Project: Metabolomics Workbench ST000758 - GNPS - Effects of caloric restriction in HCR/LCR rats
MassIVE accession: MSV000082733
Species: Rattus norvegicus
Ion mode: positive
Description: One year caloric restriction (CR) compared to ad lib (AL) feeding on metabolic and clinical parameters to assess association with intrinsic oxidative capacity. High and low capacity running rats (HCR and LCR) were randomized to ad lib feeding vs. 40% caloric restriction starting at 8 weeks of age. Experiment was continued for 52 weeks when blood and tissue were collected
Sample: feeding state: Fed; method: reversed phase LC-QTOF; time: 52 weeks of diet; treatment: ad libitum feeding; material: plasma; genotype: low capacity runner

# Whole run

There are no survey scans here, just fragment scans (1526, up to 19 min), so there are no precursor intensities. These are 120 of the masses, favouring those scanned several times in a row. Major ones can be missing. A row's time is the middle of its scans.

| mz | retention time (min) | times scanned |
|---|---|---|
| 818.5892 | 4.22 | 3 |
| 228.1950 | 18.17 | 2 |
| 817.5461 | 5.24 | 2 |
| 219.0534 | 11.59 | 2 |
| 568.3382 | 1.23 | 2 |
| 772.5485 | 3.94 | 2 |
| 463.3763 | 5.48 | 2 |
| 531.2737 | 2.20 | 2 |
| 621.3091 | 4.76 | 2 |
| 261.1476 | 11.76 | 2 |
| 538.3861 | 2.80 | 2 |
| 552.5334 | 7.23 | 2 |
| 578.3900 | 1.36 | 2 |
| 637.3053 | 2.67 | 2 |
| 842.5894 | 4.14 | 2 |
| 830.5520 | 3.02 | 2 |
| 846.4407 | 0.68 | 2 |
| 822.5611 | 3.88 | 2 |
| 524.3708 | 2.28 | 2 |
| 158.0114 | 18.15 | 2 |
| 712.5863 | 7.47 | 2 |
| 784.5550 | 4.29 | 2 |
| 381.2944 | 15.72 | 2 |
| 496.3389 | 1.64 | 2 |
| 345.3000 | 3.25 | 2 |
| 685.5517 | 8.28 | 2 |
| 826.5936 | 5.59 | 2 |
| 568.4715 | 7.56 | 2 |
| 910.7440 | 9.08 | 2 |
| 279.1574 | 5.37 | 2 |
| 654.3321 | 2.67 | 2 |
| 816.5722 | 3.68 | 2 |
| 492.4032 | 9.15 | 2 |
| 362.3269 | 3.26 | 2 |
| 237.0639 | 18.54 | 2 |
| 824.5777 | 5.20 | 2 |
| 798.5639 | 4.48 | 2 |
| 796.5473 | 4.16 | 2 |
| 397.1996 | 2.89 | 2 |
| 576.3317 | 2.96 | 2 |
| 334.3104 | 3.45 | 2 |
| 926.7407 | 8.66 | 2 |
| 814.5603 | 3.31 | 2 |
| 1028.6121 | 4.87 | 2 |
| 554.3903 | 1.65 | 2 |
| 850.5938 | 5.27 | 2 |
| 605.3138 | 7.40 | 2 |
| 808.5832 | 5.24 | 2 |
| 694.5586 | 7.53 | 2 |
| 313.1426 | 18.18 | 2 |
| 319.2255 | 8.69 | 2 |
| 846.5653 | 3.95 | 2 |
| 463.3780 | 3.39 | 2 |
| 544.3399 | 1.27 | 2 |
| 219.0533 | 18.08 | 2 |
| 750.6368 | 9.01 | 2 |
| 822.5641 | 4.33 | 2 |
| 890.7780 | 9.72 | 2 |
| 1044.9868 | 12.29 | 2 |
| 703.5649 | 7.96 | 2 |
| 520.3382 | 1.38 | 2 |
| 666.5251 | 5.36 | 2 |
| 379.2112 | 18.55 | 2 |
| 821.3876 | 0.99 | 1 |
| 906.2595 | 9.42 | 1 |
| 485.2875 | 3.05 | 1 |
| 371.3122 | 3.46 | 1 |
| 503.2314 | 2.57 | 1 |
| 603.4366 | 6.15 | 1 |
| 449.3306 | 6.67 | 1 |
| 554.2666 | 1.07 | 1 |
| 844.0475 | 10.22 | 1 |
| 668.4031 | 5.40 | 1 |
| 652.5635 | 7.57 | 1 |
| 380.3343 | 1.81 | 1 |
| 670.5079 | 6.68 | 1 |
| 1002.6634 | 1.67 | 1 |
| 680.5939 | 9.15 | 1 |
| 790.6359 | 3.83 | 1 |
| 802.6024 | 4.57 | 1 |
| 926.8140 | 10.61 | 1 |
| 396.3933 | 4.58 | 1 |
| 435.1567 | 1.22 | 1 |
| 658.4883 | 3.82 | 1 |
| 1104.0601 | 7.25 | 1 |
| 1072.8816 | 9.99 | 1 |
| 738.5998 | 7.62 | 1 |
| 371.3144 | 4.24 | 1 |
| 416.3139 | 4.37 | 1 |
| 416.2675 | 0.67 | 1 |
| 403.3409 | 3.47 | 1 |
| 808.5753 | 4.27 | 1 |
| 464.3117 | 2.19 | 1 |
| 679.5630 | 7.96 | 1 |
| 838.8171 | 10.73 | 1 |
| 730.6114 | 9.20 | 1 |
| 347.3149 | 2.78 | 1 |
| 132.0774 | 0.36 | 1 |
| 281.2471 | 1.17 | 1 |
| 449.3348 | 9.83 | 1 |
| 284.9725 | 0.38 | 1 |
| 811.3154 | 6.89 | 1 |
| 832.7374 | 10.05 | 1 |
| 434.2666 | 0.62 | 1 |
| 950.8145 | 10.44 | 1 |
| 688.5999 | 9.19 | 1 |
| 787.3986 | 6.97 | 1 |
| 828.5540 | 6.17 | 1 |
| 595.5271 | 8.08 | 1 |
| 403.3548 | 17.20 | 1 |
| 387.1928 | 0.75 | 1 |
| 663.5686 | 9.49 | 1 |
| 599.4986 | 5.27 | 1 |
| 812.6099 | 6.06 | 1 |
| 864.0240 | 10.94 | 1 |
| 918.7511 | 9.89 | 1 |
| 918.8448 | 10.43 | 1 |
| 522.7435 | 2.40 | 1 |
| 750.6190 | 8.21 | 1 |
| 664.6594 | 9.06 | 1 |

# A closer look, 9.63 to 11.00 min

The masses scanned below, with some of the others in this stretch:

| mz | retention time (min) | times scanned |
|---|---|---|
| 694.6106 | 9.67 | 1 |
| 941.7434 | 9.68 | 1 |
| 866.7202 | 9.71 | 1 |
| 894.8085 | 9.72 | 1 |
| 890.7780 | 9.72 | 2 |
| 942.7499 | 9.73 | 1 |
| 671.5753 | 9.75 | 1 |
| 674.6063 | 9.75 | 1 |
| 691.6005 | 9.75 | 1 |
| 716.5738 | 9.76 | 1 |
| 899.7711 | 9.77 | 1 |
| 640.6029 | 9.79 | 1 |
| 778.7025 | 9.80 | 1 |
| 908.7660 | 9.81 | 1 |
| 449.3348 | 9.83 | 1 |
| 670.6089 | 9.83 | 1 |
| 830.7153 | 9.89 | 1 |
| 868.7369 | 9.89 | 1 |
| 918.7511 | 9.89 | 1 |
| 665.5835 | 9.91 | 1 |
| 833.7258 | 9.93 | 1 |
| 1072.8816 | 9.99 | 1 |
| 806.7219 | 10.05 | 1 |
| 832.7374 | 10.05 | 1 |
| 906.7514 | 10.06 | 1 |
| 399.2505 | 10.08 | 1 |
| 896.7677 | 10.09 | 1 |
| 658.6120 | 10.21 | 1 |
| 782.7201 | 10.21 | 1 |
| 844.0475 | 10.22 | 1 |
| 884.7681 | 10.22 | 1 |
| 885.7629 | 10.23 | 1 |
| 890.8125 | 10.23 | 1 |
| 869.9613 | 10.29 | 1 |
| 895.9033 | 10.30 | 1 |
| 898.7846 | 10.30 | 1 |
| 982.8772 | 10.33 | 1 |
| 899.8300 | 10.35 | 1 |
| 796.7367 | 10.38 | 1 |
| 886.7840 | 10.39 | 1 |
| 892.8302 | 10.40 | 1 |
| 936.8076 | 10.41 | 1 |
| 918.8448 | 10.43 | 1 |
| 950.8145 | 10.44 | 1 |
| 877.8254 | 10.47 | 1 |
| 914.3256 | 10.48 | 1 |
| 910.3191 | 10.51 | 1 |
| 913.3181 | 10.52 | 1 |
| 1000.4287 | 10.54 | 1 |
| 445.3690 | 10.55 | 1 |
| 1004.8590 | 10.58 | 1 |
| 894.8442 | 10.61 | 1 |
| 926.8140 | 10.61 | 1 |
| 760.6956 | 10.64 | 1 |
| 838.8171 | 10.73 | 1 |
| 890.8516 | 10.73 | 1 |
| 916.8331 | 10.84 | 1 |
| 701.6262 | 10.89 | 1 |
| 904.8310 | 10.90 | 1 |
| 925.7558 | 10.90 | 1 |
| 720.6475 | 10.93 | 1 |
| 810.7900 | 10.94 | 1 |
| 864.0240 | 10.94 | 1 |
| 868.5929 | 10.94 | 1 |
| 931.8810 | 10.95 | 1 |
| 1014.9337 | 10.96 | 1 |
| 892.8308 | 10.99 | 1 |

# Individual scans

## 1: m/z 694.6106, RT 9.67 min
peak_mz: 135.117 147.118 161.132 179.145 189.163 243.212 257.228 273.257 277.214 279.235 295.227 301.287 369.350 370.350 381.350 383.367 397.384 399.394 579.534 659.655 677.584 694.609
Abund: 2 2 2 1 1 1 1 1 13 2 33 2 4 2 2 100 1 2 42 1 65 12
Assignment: The ion is C46H80NO3+.
Peaks: 295.227 C18H31O3+; 369.350 C27H45+; 383.367 C28H47+; 579.534 C40H69NO+•; 677.584 C46H77O3+; 694.609 precursor

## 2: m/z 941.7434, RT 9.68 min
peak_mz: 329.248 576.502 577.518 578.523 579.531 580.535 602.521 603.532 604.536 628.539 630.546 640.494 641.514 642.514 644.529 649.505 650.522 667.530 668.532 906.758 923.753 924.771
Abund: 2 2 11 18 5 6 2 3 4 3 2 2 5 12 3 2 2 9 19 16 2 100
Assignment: Best ion formula, uncertain: C61H98NO6+. What was isolated is the M+1 isotope of that ion.

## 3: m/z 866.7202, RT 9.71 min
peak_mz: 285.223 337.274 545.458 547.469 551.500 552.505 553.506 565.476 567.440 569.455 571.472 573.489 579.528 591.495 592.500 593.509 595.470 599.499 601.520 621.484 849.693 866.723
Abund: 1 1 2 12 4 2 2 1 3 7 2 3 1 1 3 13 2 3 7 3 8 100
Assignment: [M+NH4]+ of TG 52:7, C55H92O6 (rule-based lipid annotation).
Peaks: 285.223 C20H29O+; 337.274 C21H37O3+; 545.458 C35H61O4+; 567.440 C37H59O4+; 569.455 C37H61O4+; 571.472 C37H63O4+; 573.489 C37H65O4+; 595.470 C39H63O4+; 601.520 C39H69O4+; 849.693 C55H93O6+; 866.723 precursor

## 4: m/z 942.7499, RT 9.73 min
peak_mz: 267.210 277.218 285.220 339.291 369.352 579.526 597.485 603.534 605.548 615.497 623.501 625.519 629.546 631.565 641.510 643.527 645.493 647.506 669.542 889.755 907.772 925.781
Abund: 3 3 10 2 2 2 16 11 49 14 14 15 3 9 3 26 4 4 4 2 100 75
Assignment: Best ion formula, uncertain: C61H100NO6+.

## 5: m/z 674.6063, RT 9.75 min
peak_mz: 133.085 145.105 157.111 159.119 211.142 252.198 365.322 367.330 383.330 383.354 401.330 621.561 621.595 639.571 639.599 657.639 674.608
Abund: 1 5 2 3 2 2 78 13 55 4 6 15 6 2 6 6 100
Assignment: Best ion formula, uncertain: C43H80NO4+.
Peaks: 365.322 C27H41+; 383.354 C24H47O3+; 621.561 C43H73O2+; 674.608 precursor

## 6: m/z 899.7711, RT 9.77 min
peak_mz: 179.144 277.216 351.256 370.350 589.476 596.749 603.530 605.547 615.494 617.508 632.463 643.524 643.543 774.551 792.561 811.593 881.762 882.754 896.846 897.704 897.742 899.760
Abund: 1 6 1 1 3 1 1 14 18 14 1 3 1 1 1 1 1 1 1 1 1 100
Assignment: Best ion formula, uncertain: C57H103O7+. This ion alone may not settle the call.

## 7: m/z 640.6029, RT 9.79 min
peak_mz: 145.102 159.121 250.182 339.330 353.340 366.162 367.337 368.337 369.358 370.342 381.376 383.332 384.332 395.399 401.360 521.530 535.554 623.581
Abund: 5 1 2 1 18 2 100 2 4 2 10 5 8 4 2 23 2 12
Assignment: C43H78NO2+; most likely C43H74O2 as [M+NH4]+. No structure assigned.
Peaks: 145.102 C11H13+; 367.337 C27H43+; 383.332 C27H43O+; 521.530 C35H69O2+; 623.581 C43H75O2+

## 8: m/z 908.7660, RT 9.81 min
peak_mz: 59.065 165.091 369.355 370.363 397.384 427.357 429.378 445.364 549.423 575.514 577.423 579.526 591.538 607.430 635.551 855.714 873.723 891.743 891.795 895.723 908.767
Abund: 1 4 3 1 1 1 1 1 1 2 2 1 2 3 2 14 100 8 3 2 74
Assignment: Best ion formula, uncertain: C58H102NO6+.

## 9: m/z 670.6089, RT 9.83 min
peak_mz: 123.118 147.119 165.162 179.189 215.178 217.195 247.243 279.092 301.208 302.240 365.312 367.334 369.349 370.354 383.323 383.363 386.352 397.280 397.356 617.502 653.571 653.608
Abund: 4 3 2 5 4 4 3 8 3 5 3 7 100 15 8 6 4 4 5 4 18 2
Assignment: Candidate ion formulas, none certain: C39H80N3O5+ 0.11. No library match.

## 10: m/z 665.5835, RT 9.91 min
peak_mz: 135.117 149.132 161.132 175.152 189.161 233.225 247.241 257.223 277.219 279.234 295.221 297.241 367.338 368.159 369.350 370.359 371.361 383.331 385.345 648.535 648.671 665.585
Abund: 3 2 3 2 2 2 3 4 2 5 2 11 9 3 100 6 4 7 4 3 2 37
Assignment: [M+H]+ of CE 18:2;O, C45H76O3.
Peaks: 297.241 C18H33O3+; 367.338 C27H43+; 369.350 C27H45+; 383.331 C27H43O+; 385.345 C27H45O+; 665.585 precursor

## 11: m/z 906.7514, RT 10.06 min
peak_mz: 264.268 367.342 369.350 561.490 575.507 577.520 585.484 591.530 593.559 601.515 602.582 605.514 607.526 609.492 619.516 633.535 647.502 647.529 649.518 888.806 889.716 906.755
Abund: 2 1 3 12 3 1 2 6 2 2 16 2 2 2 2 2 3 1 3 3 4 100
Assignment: The ion is C58H100NO6+. Class: Glycerolipids.
Peaks: 264.268 C18H34N+; 561.490 C36H65O4+; 577.520 C37H69O4+; 602.582 C44H74+•; 605.514 C38H69O5+; 609.492 C40H65O4+; 619.516 C38H69NO5+•; 633.535 C39H71NO5+•; 647.502 C43H67O4+; 649.518 C43H69O4+; 906.755 precursor

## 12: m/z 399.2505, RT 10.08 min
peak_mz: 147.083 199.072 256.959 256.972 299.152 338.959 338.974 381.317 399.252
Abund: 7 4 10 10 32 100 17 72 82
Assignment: Best ion formula, uncertain: C18H40O7P+. This spectrum alone may not be enough to confirm it.

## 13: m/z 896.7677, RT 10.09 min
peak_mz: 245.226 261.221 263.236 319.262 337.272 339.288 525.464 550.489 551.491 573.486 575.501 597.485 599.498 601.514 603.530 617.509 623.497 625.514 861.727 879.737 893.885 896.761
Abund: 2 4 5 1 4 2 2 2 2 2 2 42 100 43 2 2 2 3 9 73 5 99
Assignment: Formula only (level 4): ion C57H102NO6+; adduct uncertain.
Peaks: 261.221 C18H29O+; 263.236 C18H31O+; 337.272 C21H37O3+; 597.485 C39H65O4+; 896.761 precursor

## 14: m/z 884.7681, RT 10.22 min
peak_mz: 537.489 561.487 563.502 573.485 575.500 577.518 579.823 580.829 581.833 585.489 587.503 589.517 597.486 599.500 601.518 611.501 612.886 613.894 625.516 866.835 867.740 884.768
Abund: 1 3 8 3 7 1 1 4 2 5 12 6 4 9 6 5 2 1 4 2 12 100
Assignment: Level 3: TG 53:5 | C56H98O6 | [M+NH4]+. Only the total of carbons and double bonds is known.
Peaks: 537.489 C34H65O4+; 561.487 C36H65O4+; 563.502 C36H67O4+; 573.485 C37H65O4+; 577.518 C37H69O4+; 585.489 C38H65O4+; 587.503 C38H67O4+; 589.517 C38H69O4+; 597.486 C39H65O4+; 601.518 C39H69O4+; 611.501 C40H67O4+; 867.740 C56H99O6+; 884.768 precursor

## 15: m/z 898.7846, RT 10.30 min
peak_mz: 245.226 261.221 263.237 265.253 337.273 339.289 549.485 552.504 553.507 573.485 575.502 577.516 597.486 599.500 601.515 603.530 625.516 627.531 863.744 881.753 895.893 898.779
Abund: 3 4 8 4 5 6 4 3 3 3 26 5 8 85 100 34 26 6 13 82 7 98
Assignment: Formula only (level 4): ion C57H104NO6+; adduct uncertain.
Peaks: 261.221 C18H29O+; 263.237 C18H31O+; 337.273 C21H37O3+; 339.289 C21H39O3+; 575.502 C37H67O4+; 577.516 C37H69O4+; 597.486 C39H65O4+; 625.516 C41H69O4+; 863.744 C57H99O5+; 898.779 precursor

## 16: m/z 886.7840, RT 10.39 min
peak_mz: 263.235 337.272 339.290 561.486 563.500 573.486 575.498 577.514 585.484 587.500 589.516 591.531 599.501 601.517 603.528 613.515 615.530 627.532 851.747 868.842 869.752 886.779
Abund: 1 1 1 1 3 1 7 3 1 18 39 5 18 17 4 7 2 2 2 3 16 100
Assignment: The ion is best explained as C56H104NO6+.
Peaks: 589.516 C38H69O4+; 599.501 C39H67O4+; 601.517 C39H69O4+; 627.532 C41H71O4+; 851.747 C56H99O5+; 886.779 precursor

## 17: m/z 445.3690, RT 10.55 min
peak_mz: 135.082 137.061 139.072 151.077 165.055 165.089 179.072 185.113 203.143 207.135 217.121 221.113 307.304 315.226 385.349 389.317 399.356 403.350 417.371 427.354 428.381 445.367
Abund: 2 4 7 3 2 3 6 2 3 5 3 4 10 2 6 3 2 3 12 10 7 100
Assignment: Precursor loses C2H4O2 to 385.349. No formula scored well. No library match.

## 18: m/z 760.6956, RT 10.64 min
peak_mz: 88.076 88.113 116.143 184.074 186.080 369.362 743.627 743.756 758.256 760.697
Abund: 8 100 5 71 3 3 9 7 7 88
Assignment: By mass alone: 116.143 C7H18N+, 88.076 C4H10NO+. No formula scored well. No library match.

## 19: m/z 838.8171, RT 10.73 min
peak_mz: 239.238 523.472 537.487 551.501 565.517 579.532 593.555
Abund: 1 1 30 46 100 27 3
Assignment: Best ion formula, uncertain: C53H108NO5+. Some main peaks are unassigned, so the spectrum may be mixed.

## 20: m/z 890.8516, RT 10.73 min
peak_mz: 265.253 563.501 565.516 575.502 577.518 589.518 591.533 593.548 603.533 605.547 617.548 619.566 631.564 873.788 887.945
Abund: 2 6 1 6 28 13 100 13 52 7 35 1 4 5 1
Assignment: Best ion formula, uncertain: C57H112NO5+.
Peaks: 563.501 C36H67O4+; 577.518 C37H69O4+; 591.533 C38H71O4+; 593.548 C38H73O4+; 605.547 C39H73O4+

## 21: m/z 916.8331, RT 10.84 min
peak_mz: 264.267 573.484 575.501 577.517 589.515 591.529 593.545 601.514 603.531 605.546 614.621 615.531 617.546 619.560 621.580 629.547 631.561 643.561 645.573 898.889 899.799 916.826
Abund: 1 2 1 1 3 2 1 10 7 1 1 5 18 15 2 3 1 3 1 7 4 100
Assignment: The ion is best explained as C58H110NO6+.
Peaks: 575.501 C37H67O4+; 577.517 C37H69O4+; 614.621 C42H80NO+; 621.580 C40H77O4+; 916.826 precursor

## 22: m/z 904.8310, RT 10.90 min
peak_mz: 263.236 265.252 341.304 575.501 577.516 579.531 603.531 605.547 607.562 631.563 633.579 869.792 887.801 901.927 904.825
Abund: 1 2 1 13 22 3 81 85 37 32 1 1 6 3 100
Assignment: Level 3: TG 54:2 | C57H106O6 | [M+NH4]+. Only the total of carbons and double bonds is known.
Peaks: 575.501 C37H67O4+; 577.516 C37H69O4+; 603.531 C39H71O4+; 631.563 C41H75O4+; 904.825 precursor

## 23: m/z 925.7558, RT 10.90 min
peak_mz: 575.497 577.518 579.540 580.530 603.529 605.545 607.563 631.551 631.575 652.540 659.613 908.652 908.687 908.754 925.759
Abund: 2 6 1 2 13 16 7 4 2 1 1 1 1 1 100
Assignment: Comes out with scan 22, and together they fit one molecule, C57H106O6, as [M+NH4]+ there and [M+K]+ here. So this ion is probably C57H106KO6+.
Peaks: 575.497 C39H68K+; 577.518 C37H69O4+; 603.529 C41H72K+; 605.545 C41H74K+; 607.563 C39H75O4+; 659.613 C42H84KO2+; 925.759 precursor

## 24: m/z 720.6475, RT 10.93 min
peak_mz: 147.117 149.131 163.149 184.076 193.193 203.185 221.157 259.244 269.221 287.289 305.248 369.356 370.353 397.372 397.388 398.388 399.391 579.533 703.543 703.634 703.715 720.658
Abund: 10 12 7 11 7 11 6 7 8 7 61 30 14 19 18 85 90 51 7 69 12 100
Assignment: By mass alone: 163.149 C12H19+, 147.117 C11H15+. No formula scored well. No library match.

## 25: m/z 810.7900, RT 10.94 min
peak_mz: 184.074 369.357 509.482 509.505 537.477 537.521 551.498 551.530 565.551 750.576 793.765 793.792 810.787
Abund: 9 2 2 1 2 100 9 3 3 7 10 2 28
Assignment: Best ion formula, uncertain: C51H104NO5+.
Peaks: 537.521 C35H69O3+; 793.765 C51H101O5+; 810.787 precursor

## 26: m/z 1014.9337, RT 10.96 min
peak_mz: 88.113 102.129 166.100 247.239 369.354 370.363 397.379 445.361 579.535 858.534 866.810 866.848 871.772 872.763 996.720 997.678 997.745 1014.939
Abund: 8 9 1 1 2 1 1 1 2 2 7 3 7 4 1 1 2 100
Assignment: Best ion formula, uncertain: C65H124NO6+. A better scan would help confirm this.
Peaks: 369.354 C27H45+; 579.535 C37H71O4+; 866.810 C58H106O4+•; 866.848 C62H108N+; 871.772 C56H103O6+; 1014.939 precursor

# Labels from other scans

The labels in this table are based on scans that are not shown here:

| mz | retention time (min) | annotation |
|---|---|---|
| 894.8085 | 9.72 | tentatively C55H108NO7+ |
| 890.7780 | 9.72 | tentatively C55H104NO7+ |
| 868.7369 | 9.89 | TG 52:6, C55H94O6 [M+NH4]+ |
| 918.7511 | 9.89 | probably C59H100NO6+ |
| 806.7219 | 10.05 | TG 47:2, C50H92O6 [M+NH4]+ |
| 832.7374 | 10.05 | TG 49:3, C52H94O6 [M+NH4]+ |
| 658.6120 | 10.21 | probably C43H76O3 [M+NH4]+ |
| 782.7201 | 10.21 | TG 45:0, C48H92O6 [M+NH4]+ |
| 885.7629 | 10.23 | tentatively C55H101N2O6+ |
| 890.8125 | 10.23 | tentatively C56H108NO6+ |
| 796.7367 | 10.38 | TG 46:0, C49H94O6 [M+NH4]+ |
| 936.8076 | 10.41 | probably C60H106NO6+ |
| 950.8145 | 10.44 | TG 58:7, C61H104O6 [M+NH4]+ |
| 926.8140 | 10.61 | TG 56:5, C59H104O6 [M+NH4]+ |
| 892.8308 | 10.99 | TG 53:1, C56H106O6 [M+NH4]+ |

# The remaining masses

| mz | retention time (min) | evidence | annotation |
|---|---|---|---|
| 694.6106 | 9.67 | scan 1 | C46H80NO3+ |
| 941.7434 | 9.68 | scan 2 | perhaps an isotope peak of C61H98NO6+ |
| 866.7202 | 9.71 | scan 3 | TG 52:7, C55H92O6 [M+NH4]+ |
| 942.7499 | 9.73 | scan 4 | tentatively C61H100NO6+ |
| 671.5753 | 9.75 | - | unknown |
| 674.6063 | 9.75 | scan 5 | tentatively C43H80NO4+ |
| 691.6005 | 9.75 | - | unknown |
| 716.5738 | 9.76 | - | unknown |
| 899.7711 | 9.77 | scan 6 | tentatively C57H103O7+ |
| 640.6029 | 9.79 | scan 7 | probably C43H74O2 [M+NH4]+ |
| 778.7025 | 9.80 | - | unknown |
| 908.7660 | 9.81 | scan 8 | tentatively C58H102NO6+ |
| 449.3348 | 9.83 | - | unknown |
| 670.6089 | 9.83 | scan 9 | unknown |
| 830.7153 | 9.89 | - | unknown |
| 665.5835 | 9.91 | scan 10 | CE 18:2;O, C45H76O3 [M+H]+ |
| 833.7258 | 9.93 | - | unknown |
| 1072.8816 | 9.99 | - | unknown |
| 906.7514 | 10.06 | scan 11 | C58H100NO6+ |
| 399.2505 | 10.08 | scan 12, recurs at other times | tentatively C18H40O7P+ (perhaps background, or a peak's tail) |
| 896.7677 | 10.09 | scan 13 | C57H102NO6+ |
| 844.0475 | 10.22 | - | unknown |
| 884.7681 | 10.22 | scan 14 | TG 53:5, C56H98O6 [M+NH4]+ |
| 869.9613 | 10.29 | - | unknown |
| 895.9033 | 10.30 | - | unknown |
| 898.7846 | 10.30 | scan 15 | C57H104NO6+ |
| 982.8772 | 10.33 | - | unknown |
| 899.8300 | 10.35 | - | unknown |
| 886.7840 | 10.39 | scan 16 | C56H104NO6+ |
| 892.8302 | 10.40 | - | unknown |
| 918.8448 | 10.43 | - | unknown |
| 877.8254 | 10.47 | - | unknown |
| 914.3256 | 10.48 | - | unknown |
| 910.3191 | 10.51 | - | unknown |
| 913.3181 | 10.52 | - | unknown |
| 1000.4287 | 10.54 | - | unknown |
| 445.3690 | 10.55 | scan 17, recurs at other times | unknown (perhaps background, or a peak's tail) |
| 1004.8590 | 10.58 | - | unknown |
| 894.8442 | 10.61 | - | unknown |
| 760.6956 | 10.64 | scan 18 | unknown |
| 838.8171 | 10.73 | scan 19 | tentatively C53H108NO5+ (the spectrum may be mixed) |
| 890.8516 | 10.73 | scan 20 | tentatively C57H112NO5+ |
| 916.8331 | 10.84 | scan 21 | C58H110NO6+ |
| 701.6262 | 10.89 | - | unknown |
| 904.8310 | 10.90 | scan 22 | TG 54:2, C57H106O6 [M+NH4]+ |
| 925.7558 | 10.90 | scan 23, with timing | probably [M+K]+ of the molecule that gives 904.8310 (TG 54:2) |
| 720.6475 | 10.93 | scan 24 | unknown |
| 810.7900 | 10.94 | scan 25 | tentatively C51H104NO5+ |
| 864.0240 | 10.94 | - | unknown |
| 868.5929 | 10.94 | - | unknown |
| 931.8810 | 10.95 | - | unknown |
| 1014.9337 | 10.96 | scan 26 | tentatively C65H124NO6+ |

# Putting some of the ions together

- At 10.90 min, 2 masses probably come from one molecule, TG 54:2 (C57H106O6): 904.8310 [M+NH4]+ and 925.7558 [M+K]+.